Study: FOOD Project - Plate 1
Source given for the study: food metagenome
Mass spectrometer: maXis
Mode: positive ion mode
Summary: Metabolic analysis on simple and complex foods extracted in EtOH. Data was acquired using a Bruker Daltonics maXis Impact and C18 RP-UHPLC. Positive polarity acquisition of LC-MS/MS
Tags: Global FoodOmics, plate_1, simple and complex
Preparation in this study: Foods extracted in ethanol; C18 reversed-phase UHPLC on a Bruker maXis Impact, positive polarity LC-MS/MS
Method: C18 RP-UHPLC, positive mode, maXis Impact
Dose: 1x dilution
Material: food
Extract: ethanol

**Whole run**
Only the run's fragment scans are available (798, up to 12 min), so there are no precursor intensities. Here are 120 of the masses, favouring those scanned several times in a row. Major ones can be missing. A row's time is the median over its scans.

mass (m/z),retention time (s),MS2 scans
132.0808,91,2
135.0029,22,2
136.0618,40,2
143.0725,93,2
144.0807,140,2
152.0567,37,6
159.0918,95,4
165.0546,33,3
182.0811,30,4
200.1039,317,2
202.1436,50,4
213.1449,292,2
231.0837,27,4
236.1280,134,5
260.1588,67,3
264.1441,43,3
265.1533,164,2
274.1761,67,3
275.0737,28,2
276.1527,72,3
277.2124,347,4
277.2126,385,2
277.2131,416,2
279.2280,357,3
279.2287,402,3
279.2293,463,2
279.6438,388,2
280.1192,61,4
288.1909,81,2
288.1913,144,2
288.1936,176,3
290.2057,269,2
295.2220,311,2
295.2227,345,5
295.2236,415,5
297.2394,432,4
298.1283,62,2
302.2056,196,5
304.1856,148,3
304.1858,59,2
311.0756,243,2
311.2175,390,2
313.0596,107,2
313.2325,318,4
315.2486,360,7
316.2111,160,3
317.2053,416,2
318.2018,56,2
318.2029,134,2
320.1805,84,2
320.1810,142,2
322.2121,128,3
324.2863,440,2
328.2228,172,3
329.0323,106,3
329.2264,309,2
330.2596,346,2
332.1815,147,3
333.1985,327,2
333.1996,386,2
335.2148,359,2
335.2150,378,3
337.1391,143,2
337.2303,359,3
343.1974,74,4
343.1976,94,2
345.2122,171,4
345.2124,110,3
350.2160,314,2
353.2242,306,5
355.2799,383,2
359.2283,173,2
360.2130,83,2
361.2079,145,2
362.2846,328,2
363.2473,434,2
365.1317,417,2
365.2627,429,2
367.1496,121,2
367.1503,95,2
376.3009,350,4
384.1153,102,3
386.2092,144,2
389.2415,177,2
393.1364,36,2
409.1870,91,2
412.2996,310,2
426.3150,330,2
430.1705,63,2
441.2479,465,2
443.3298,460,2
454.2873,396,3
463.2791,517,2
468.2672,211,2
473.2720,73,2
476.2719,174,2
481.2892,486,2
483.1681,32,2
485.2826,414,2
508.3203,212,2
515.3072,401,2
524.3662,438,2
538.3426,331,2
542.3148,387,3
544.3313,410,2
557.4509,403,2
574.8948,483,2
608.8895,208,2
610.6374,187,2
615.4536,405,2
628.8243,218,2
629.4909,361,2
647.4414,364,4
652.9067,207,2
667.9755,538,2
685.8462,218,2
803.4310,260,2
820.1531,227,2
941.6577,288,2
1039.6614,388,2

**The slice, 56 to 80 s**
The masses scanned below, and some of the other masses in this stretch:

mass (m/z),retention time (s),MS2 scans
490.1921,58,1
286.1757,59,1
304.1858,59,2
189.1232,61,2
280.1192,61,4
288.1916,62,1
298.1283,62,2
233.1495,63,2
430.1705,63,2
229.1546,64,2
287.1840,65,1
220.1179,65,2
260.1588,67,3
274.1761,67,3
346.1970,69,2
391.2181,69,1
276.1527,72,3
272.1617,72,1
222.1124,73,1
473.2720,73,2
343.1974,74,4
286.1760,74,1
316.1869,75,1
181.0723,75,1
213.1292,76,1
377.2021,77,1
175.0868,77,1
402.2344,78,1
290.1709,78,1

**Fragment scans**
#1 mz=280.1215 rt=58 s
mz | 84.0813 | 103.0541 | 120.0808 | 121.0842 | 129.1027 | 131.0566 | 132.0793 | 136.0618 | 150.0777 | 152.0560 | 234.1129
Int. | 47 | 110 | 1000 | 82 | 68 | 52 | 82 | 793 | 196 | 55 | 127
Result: By mass alone: 120.0808 C8H10N+, 103.0541 C8H7+.

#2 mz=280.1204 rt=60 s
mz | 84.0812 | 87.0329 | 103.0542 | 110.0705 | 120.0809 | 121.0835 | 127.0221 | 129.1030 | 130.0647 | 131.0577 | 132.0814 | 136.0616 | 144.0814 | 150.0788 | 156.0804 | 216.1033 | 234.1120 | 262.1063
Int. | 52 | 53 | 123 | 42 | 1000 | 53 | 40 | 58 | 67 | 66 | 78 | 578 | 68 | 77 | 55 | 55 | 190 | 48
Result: By mass alone: 156.0804 C11H10N+, 144.0814 C10H10N+, 132.0814 C9H10N+, 130.0647 C9H8N+, 120.0809 C8H10N+, 103.0542 C8H7+, 84.0812 C5H10N+.

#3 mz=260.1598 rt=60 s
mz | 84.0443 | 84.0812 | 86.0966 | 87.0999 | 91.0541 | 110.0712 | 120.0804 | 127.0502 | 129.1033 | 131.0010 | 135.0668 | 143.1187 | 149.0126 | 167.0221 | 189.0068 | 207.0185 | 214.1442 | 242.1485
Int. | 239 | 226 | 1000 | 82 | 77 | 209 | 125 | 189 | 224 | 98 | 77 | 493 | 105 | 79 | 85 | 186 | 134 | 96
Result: C11H22N3O4+; most likely C11H21N3O4 as [M+H]+. No structure assigned.
Fragment ions: 84.0443: C4H6NO+ loss of C7H16N2O3 | 84.0812: C5H10N+ loss of C6H12N2O4 | 86.0966: C5H12N+ loss of C6H10N2O4 | 91.0541: C7H7+ | 110.0712: C5H8N3+ loss of C6H14O4 | 120.0804: C8H10N+ | 127.0502: C5H7N2O2+ loss of C6H15NO2 | 143.1187: C7H15N2O+ loss of C4H7NO3 | 242.1485: C11H20N3O3+ loss of H2O

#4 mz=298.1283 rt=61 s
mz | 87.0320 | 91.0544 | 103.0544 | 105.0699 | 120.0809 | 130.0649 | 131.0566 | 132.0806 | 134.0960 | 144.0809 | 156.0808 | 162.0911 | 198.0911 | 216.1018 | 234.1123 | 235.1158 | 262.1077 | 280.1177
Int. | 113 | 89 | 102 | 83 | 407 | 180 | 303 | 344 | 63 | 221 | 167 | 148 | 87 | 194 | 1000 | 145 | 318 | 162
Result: C14H20NO6+; most likely C14H19NO6 as [M+H]+. No structure assigned. Class: Carboxylic acids and derivatives.
Fragment ions: 91.0544: C7H7+ | 103.0544: C8H7+ loss of C6H13NO6 | 105.0699: C8H9+ loss of C6H11NO6 | 120.0809: C8H10N+ loss of C6H10O6 | 130.0649: C9H8N+ loss of C5H12O6 | 132.0806: C9H10N+ loss of C5H10O6 | 134.0960: C9H12N+ loss of C5H8O6 | 144.0809: C10H10N+ loss of C4H10O6 | 156.0808: C11H10N+ | 162.0911: C10H12NO+ loss of C4H8O5 | 198.0911: C13H12NO+ | 216.1018: C13H14NO2+ | 234.1123: C13H16NO3+ loss of CH2O2 + H2O | 262.1077: C14H16NO4+ loss of 2 H2O | 280.1177: C14H18NO5+ loss of H2O
Ranked candidates for C14H19NO6 [M+H]+: O=C(O)C(Cc1ccccc1)NCC1(O)OCC(O)C1O, p=0.28 | O=CC(NC(Cc1ccccc1)C(=O)O)C(O)C(O)CO (in silico), p=0.05 | O=C(O)C(Cc1ccccc1)N=CC(O)C(O)C(O)CO (in silico), p=0.03 | other, p=0.64

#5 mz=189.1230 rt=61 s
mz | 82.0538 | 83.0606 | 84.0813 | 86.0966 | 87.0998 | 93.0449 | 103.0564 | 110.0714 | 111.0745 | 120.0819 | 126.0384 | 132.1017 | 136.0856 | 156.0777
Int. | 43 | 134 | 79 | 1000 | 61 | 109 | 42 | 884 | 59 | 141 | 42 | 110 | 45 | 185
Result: C8H17N2O3+; most likely C8H16N2O3 as [M+H]+. No structure assigned.
Fragment ions: 83.0606: C4H7N2+ loss of C4H10O3 | 84.0813: C5H10N+ loss of C3H7NO3 | 86.0966: C5H12N+ loss of C3H5NO3 | 93.0449: C5H5N2+ | 132.1017: C6H14NO2+ loss of C2H3NO

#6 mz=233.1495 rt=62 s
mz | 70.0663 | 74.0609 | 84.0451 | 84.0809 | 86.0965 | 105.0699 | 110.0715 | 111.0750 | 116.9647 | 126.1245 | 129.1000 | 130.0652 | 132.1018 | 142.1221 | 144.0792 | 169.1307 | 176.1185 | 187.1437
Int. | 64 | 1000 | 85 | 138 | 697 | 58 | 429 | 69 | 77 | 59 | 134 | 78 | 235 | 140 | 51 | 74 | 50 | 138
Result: C10H21N2O4+; most likely C10H20N2O4 as [M+H]+. No structure assigned.
Fragment ions: 70.0663: C4H8N+ loss of C6H13NO4 | 74.0609: C3H8NO+ loss of C7H13NO3 | 84.0451: C4H6NO+ loss of C6H15NO3 | 84.0809: C5H10N+ loss of C5H11NO4 | 86.0965: C5H12N+ loss of C5H9NO4 | 105.0699: C8H9+ | 130.0652: C9H8N+ | 132.1018: C6H14NO2+ loss of C4H7NO2 | 142.1221: C8H16NO+ loss of C2H5NO3 | 187.1437: C9H19N2O2+ loss of CH2O2

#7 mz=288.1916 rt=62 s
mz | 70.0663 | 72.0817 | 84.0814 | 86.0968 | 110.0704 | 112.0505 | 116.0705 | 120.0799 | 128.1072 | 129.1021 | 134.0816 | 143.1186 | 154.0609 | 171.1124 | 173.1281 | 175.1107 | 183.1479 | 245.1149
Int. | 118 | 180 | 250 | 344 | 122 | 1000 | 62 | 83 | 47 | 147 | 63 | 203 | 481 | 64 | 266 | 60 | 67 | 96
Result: Best ion formula, uncertain: C13H26N3O4+.
Fragment ions: 70.0663: C4H8N+ | 72.0817: C4H10N+ | 84.0814: C5H10N+ | 86.0968: C5H12N+ | 110.0704: C5H8N3+ loss of C8H18O4 | 112.0505: C4H6N3O+ loss of C9H20O3 | 116.0705: C5H10NO2+ loss of C8H16N2O2 | 120.0799: C8H10N+ | 128.1072: C7H14NO+ loss of C6H12N2O3 | 134.0816: C5H12NO3+ loss of C8H14N2O | 143.1186: C7H15N2O+ loss of C6H11NO3 | 154.0609: C6H8N3O2+ | 171.1124: C8H15N2O2+ loss of C5H11NO2 | 173.1281: C8H17N2O2+ loss of C5H9NO2 | 183.1479: C10H19N2O+ loss of C3H7NO3
Ranked candidates for C13H25N3O4 [M+H]+: Ile-Gly-Val, CCC(C)C(N)C(=O)NCC(=O)NC(C(=O)O)C(C)C, p=0.10 | Gly-Ile-Val, CCC(C)C(NC(=O)CN)C(=O)NC(C(=O)O)C(C)C, p=0.04 | other, p=0.86

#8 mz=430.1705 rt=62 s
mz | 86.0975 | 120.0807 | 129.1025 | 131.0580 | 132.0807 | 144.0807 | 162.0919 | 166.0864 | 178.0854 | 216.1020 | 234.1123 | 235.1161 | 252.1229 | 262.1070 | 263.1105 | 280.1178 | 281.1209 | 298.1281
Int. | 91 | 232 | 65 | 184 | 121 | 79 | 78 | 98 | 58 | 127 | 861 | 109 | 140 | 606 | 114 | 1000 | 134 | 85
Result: C19H28NO10+; most likely C19H27NO10 as [M+H]+. No structure assigned.
Fragment ions: 86.0975: C5H12N+ | 120.0807: C8H10N+ | 132.0807: C9H10N+ | 144.0807: C10H10N+ | 162.0919: C10H12NO+ | 166.0864: C9H12NO2+ | 178.0854: C10H12NO2+ | 216.1020: C13H14NO2+ | 234.1123: C13H16NO3+ loss of C6H12O7 | 252.1229: C13H18NO4+ loss of C6H10O6 | 262.1070: C14H16NO4+ loss of C5H12O6 | 280.1178: C14H18NO5+ loss of C5H10O5 | 298.1281: C14H20NO6+ loss of C5H8O4

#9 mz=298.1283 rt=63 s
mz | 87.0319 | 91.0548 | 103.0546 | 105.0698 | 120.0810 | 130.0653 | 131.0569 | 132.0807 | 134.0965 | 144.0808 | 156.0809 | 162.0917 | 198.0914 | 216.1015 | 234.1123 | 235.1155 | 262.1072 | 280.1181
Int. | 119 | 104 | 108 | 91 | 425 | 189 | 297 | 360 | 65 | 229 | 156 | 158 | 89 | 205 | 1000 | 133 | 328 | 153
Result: C14H20NO6+; most likely C14H19NO6 as [M+H]+. No structure assigned.
Fragment ions: 91.0548: C7H7+ | 103.0546: C8H7+ loss of C6H13NO6 | 105.0698: C8H9+ loss of C6H11NO6 | 120.0810: C8H10N+ loss of C6H10O6 | 130.0653: C9H8N+ loss of C5H12O6 | 132.0807: C9H10N+ loss of C5H10O6 | 134.0965: C9H12N+ loss of C5H8O6 | 144.0808: C10H10N+ loss of C4H10O6 | 156.0809: C11H10N+ | 162.0917: C10H12NO+ loss of C4H8O5 | 198.0914: C13H12NO+ | 216.1015: C13H14NO2+ | 234.1123: C13H16NO3+ loss of CH2O2 + H2O | 262.1072: C14H16NO4+ loss of 2 H2O | 280.1181: C14H18NO5+ loss of H2O
Ranked candidates for C14H19NO6 [M+H]+: O=C(O)C(Cc1ccccc1)NCC1(O)OCC(O)C1O, p=0.28 | O=CC(NC(Cc1ccccc1)C(=O)O)C(O)C(O)CO (in silico), p=0.05 | O=C(O)C(Cc1ccccc1)N=CC(O)C(O)C(O)CO (in silico), p=0.03 | other, p=0.64

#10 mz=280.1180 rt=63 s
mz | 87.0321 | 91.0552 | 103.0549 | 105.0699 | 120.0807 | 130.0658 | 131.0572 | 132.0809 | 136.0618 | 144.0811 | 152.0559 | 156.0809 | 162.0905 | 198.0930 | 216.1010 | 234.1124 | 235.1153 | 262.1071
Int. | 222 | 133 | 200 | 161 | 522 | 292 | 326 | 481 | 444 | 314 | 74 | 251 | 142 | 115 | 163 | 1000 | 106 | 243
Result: Elutes with scan 4, and the two masses fit one molecule, C14H19NO6, as [M+H]+ there and [M+H-H2O]+ here. The ion is then C14H18NO5+.
Fragment ions: 91.0552: C7H7+ loss of C7H11NO5 | 103.0549: C8H7+ loss of C6H11NO5 | 105.0699: C8H9+ loss of C6H9NO5 | 120.0807: C8H10N+ loss of C6H8O5 | 130.0658: C9H8N+ loss of C5H10O5 | 132.0809: C9H10N+ loss of C5H8O5 | 144.0811: C10H10N+ loss of C4H8O5 | 152.0559: C4H10NO5+ loss of C10H8 | 156.0809: C11H10N+ loss of C3H8O5 | 162.0905: C10H12NO+ loss of C4H6O4 | 216.1010: C13H14NO2+ loss of CH2O2 + H2O | 234.1124: C13H16NO3+ loss of CH2O2 | 262.1071: C14H16NO4+ loss of H2O

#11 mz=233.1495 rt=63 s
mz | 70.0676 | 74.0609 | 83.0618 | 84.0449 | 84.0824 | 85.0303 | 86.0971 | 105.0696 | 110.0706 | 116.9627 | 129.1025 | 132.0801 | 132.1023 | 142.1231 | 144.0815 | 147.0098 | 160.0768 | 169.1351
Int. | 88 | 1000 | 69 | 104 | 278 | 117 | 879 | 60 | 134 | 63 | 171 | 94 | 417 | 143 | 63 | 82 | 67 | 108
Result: Tentatively Threonylleucine, CC(C)CC(NC(=O)C(N)C(C)O)C(=O)O or a related isomer (C10H20N2O4, [M+H]+). Class: Carboxylic acids and derivatives.
Fragment ions: 74.0609: C3H8NO+ loss of C7H13NO3 | 84.0449: C4H6NO+ loss of C6H15NO3 | 86.0971: C5H12N+ loss of C5H9NO4 | 105.0696: C8H9+ | 132.0801: C9H10N+ | 132.1023: C6H14NO2+ loss of C4H7NO2 | 142.1231: C8H16NO+ loss of C2H5NO3 | 144.0815: C10H10N+
Ranked candidates for C10H20N2O4 [M+H]+: Threonylleucine, CC(C)CC(NC(=O)C(N)C(C)O)C(=O)O, p=0.48 | Thr-Ile, CCC(C)C(NC(=O)C(N)C(C)O)C(=O)O, p=0.07 | other, p=0.45

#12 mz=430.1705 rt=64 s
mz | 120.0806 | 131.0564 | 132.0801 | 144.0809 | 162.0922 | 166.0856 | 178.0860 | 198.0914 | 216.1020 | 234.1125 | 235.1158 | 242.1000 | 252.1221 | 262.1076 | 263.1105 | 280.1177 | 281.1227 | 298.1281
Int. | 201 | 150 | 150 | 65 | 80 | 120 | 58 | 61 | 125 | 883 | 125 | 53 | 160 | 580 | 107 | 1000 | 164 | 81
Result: C19H28NO10+; most likely C19H27NO10 as [M+H]+. No structure assigned.
Fragment ions: 120.0806: C8H10N+ | 132.0801: C9H10N+ | 144.0809: C10H10N+ | 162.0922: C10H12NO+ | 166.0856: C9H12NO2+ | 178.0860: C10H12NO2+ | 198.0914: C13H12NO+ | 216.1020: C13H14NO2+ | 234.1125: C13H16NO3+ loss of C6H12O7 | 252.1221: C13H18NO4+ loss of C6H10O6 | 262.1076: C14H16NO4+ loss of C5H12O6 | 280.1177: C14H18NO5+ loss of C5H10O5 | 298.1281: C14H20NO6+ loss of C5H8O4

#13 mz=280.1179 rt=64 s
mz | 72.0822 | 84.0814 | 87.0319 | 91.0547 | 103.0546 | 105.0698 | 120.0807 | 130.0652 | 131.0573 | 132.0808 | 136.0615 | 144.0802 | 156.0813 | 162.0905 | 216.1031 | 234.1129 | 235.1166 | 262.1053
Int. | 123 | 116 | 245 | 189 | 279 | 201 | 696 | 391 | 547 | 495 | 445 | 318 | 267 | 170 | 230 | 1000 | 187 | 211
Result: Appears at about the same time as scan 4, and the two masses fit one molecule, C14H19NO6, as [M+H]+ there and [M+H-H2O]+ here. So this ion is probably C14H18NO5+.
Fragment ions: 84.0814: C5H10N+ loss of C9H8O5 | 91.0547: C7H7+ loss of C7H11NO5 | 103.0546: C8H7+ loss of C6H11NO5 | 105.0698: C8H9+ loss of C6H9NO5 | 120.0807: C8H10N+ loss of C6H8O5 | 130.0652: C9H8N+ loss of C5H10O5 | 132.0808: C9H10N+ loss of C5H8O5 | 136.0615: C4H10NO4+ loss of C10H8O | 144.0802: C10H10N+ loss of C4H8O5 | 156.0813: C11H10N+ loss of C3H8O5 | 162.0905: C10H12NO+ loss of C4H6O4 | 216.1031: C13H14NO2+ loss of CH2O2 + H2O | 234.1129: C13H16NO3+ loss of CH2O2

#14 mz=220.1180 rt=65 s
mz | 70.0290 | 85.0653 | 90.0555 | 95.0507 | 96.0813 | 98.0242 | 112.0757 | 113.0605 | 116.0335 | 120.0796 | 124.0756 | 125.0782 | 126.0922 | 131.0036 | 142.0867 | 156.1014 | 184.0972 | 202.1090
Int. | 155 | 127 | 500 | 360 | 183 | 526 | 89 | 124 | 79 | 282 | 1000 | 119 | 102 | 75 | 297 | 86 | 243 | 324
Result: [M+H]+ of C9H17NO5. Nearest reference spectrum pantothenic acid, C(O)(C(=O)NCCC(=O)O)C(C)(C)CO; the fit is partial, so an isomer is as likely.
Fragment ions: 70.0290: C3H4NO+ loss of C6H14O4 | 85.0653: C5H9O+ loss of C4H9NO4 | 90.0555: C3H8NO2+ loss of C6H10O3 | 96.0813: C6H10N+ loss of C3H8O5 | 98.0242: C4H4NO2+ | 112.0757: C6H10NO+ loss of C3H8O4 | 113.0605: C6H9O2+ loss of C3H9NO3 | 116.0335: C4H6NO3+ loss of C5H12O2 | 124.0756: C7H10NO+ | 142.0867: C7H12NO2+ loss of C2H6O3 | 156.1014: C8H14NO2+ loss of CH2O2 + H2O | 184.0972: C9H14NO3+ loss of 2 H2O

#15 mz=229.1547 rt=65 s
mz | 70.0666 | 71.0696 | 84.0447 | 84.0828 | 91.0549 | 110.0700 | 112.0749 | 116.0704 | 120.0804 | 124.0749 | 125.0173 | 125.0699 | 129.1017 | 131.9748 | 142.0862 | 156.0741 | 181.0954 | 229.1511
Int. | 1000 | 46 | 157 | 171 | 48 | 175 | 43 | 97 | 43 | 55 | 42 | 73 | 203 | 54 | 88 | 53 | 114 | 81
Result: Best ion formula, uncertain: C11H21N2O3+. The call may need more than this one scan.

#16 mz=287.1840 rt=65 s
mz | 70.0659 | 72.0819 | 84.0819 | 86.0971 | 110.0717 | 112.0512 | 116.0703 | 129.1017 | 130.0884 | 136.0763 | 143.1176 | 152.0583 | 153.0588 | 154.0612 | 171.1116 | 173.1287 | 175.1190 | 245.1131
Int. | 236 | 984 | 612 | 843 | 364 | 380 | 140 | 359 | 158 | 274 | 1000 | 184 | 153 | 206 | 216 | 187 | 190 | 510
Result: By mass alone: 136.0763 C8H10NO+, 86.0971 C5H12N+, 84.0819 C5H10N+, 72.0819 C4H10N+, 70.0659 C4H8N+.

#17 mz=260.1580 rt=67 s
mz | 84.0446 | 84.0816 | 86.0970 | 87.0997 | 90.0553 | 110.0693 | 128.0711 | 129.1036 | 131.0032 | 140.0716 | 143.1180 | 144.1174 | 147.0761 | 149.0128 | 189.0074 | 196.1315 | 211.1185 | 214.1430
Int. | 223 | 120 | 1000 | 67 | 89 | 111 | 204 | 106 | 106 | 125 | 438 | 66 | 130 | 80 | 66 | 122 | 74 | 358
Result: By mass alone: 90.0553 C3H8NO2+, 86.0970 C5H12N+.

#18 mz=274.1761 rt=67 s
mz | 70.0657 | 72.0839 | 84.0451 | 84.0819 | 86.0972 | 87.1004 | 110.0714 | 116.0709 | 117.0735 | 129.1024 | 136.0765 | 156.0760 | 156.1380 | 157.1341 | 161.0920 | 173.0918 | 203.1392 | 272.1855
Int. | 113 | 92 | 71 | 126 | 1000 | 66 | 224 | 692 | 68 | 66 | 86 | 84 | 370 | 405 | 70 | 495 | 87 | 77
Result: The ion is C12H24N3O4+. Another ion of the same compound would help confirm this.
Fragment ions: 70.0657: C4H8N+ | 84.0451: C4H6NO+ loss of C8H18N2O3 | 84.0819: C5H10N+ loss of C7H14N2O4 | 86.0972: C5H12N+ loss of C7H12N2O4 | 110.0714: C5H8N3+ loss of C7H16O4 | 116.0709: C5H10NO2+ loss of C7H14N2O2 | 136.0765: C8H10NO+ | 156.0760: C6H10N3O2+ loss of C6H14O2 | 156.1380: C9H18NO+ loss of C3H6N2O3 | 157.1341: C8H17N2O+ loss of C4H7NO3 | 161.0920: C6H13N2O3+ loss of C6H11NO | 173.0918: C7H13N2O3+ loss of C5H11NO | 203.1392: C9H19N2O3+ loss of C3H5NO

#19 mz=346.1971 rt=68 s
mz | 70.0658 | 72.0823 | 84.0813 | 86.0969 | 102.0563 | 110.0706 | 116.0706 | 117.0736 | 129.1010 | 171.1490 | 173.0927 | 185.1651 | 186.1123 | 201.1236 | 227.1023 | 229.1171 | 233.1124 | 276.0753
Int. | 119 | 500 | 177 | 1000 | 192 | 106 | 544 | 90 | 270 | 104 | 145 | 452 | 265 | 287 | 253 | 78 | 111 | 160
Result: C15H28N3O6+; most likely C15H27N3O6 as [M+H]+. No structure assigned.
Fragment ions: 70.0658: C4H8N+ | 84.0813: C5H10N+ | 86.0969: C5H12N+ | 110.0706: C5H8N3+ | 116.0706: C5H10NO2+ | 171.1490: C9H19N2O+ loss of C6H9NO5 | 173.0927: C7H13N2O3+ loss of C8H15NO3 | 185.1651: C10H21N2O+ loss of C5H7NO5 | 186.1123: C9H16NO3+ loss of C6H12N2O3 | 201.1236: C9H17N2O3+ loss of C6H11NO3 | 227.1023: C10H15N2O4+ loss of C5H13NO2 | 229.1171: C10H17N2O4+ loss of C5H11NO2 | 233.1124: C9H17N2O5+ loss of C6H11NO
Ranked candidates for C15H27N3O6 [M+H]+: Leu-Val-Asp, CC(C)CC(N)C(=O)NC(C(=O)NC(CC(=O)O)C(=O)O)C(C)C, p=0.16 | Leu-Asp-Val, CC(C)CC(N)C(=O)NC(CC(=O)O)C(=O)NC(C(=O)O)C(C)C, p=0.12 | Ile-Asp-Val, CCC(C)C(N)C(=O)NC(CC(=O)O)C(=O)NC(C(=O)O)C(C)C, p=0.07 | Ile-Val-Asp, CCC(C)C(N)C(=O)NC(C(=O)NC(CC(=O)O)C(=O)O)C(C)C, p=0.07 | Val-Leu-Asp, CC(C)CC(NC(=O)C(N)C(C)C)C(=O)NC(CC(=O)O)C(=O)O, p=0.07 | other, p=0.51

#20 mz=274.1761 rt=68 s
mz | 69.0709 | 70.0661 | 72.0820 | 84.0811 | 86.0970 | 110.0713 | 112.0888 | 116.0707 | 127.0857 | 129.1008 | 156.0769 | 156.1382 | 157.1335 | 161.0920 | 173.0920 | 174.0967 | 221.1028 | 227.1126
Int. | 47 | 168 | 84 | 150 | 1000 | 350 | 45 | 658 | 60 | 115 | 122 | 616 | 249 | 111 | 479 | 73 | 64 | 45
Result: Best ion formula, uncertain: C12H24N3O4+. Another ion of the same compound would help confirm this.
Fragment ions: 69.0709: C5H9+ | 70.0661: C4H8N+ | 72.0820: C4H10N+ | 84.0811: C5H10N+ loss of C7H14N2O4 | 86.0970: C5H12N+ loss of C7H12N2O4 | 110.0713: C5H8N3+ loss of C7H16O4 | 116.0707: C5H10NO2+ loss of C7H14N2O2 | 127.0857: C6H11N2O+ loss of C6H13NO3 | 156.0769: C6H10N3O2+ loss of C6H14O2 | 156.1382: C9H18NO+ loss of C3H6N2O3 | 157.1335: C8H17N2O+ loss of C4H7NO3 | 161.0920: C6H13N2O3+ loss of C6H11NO | 173.0920: C7H13N2O3+ loss of C5H11NO

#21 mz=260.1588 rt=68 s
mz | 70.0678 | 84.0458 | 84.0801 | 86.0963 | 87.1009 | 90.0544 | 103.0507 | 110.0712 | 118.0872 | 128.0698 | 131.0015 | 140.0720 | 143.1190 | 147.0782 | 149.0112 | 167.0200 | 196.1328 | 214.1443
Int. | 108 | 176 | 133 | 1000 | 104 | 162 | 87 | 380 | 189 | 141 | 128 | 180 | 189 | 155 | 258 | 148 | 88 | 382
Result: Best ion formula, uncertain: C11H22N3O4+. Class: Carboxylic acids and derivatives.
Fragment ions: 84.0801: C5H10N+ loss of C6H12N2O4 | 86.0963: C5H12N+ loss of C6H10N2O4 | 90.0544: C3H8NO2+ loss of C8H14N2O2 | 103.0507: C3H7N2O2+ loss of C8H15NO2 | 110.0712: C5H8N3+ loss of C6H14O4 | 118.0872: C5H12NO2+ loss of C6H10N2O2 | 128.0698: C6H10NO2+ loss of C5H12N2O2 | 143.1190: C7H15N2O+ loss of C4H7NO3 | 147.0782: C8H9N3+•

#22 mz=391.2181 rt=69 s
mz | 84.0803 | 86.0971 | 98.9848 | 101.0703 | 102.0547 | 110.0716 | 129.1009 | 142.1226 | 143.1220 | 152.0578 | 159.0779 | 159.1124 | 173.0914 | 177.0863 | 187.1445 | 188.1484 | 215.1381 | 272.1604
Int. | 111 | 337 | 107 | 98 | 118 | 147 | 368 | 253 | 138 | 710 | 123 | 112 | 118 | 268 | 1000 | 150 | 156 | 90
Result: By mass alone: 102.0547 C4H8NO2+, 101.0703 C4H9N2O+, 86.0971 C5H12N+, 84.0803 C5H10N+.

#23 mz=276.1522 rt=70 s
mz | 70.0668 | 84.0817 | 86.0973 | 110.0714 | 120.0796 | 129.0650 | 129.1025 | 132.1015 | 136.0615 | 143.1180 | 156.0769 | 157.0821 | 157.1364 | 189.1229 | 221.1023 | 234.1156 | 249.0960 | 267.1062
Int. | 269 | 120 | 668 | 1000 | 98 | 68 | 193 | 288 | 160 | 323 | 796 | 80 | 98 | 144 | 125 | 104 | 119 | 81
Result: By mass alone: 86.0973 C5H12N+, 84.0817 C5H10N+.

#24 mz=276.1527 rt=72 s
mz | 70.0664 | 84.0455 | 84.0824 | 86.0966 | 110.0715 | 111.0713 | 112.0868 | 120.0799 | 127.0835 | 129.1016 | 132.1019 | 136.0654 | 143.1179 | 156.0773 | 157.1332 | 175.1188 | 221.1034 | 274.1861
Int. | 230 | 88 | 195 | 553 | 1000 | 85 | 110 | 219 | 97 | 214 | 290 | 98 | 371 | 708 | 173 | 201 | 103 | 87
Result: By mass alone: 86.0966 C5H12N+.

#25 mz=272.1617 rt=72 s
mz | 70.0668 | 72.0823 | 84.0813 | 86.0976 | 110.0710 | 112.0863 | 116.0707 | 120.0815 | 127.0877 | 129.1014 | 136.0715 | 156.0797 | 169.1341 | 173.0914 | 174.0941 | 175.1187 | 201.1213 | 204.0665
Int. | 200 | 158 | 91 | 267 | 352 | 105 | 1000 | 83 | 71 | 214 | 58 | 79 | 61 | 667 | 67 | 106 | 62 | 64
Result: C12H22N3O4+; most likely C12H21N3O4 as [M+H]+. No structure assigned.
Fragment ions: 84.0813: C5H10N+ loss of C7H12N2O4 | 86.0976: C5H12N+ loss of C7H10N2O4 | 110.0710: C5H8N3+ loss of C7H14O4 | 112.0863: C5H10N3+ loss of C7H12O4 | 116.0707: C5H10NO2+ loss of C7H12N2O2 | 120.0815: C8H10N+ loss of C4H12N2O4 | 127.0877: C6H11N2O+ loss of C6H11NO3 | 136.0715: C3H10N3O3+ loss of C9H12O | 156.0797: C11H10N+ | 169.1341: C9H17N2O+ loss of C3H5NO3 | 173.0914: C7H13N2O3+ loss of C5H9NO
Ranked candidates for C12H21N3O4 [M+H]+: Val-Gly-Pro, CC(C)C(N)C(=O)NCC(=O)N1CCCC1C(=O)O, p=0.17 | Gly-Val-Pro, CC(C)C(NC(=O)CN)C(=O)N1CCCC1C(=O)O, p=0.07 | other, p=0.76

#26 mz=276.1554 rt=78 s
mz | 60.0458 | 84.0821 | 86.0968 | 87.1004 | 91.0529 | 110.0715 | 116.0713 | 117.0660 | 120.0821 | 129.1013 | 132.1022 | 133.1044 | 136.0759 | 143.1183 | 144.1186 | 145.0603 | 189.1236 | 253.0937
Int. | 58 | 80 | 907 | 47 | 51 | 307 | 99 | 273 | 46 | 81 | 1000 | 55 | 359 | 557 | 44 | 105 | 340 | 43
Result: C11H22N3O5+; most likely C11H21N3O5 as [M+H]+. No structure assigned.
Fragment ions: 86.0968: C5H12N+ loss of C6H10N2O5 | 110.0715: C5H8N3+ loss of C6H14O5 | 116.0713: C5H10NO2+ loss of C6H12N2O3 | 117.0660: C4H9N2O2+ loss of C7H13NO3 | 132.1022: C6H14NO2+ loss of C5H8N2O3 | 136.0759: C8H10NO+ | 143.1183: C7H15N2O+ loss of C4H7NO4 | 145.0603: C5H9N2O3+ loss of C6H13NO2 | 189.1236: C8H17N2O3+ loss of C3H5NO2
Ranked candidates for C11H21N3O5 [M+H]+: Ser-Gly-Ile, CCC(C)C(NC(=O)CNC(=O)C(N)CO)C(=O)O, p=0.11 | Ser-Gly-Leu, CC(C)CC(NC(=O)CNC(=O)C(N)CO)C(=O)O, p=0.08 | other, p=0.81

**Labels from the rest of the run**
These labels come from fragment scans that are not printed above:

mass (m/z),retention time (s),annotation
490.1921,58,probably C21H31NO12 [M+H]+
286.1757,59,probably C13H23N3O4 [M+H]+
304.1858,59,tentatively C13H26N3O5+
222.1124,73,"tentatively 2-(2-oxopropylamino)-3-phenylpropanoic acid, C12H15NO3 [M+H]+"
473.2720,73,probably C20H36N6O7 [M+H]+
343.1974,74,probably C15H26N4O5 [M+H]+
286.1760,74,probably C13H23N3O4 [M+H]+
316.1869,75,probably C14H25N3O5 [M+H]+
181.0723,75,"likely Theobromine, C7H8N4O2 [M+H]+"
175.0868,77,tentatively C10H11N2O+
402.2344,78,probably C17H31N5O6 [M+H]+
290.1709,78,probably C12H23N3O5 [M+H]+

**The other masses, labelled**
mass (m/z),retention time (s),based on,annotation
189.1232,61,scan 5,probably C8H16N2O3 [M+H]+
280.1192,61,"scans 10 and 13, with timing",probably [M+H-H2O]+ of the molecule that gives 298.1283 (C14H19NO6)
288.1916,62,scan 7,tentatively C13H26N3O4+
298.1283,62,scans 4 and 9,probably C14H19NO6 [M+H]+
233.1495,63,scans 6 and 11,"tentatively Threonylleucine or an isomer, C10H20N2O4 [M+H]+"
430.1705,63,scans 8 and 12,probably C19H27NO10 [M+H]+
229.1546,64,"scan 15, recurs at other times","tentatively C11H21N2O3+ (perhaps background, or a peak's tail)"
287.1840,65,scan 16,no label
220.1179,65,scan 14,"tentatively pantothenic acid or an isomer, C9H17NO5 [M+H]+"
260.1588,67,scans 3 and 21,probably C11H21N3O4 [M+H]+
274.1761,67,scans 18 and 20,probably C12H24N3O4+
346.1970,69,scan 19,probably C15H27N3O6 [M+H]+
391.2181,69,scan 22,no label
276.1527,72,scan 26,probably C11H21N3O5 [M+H]+
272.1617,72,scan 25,probably C12H21N3O4 [M+H]+
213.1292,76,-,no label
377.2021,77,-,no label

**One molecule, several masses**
- At 62 s, 2 masses probably come from one molecule, C14H19NO6: 298.1283 [M+H]+ and 280.1192 [M+H-H2O]+.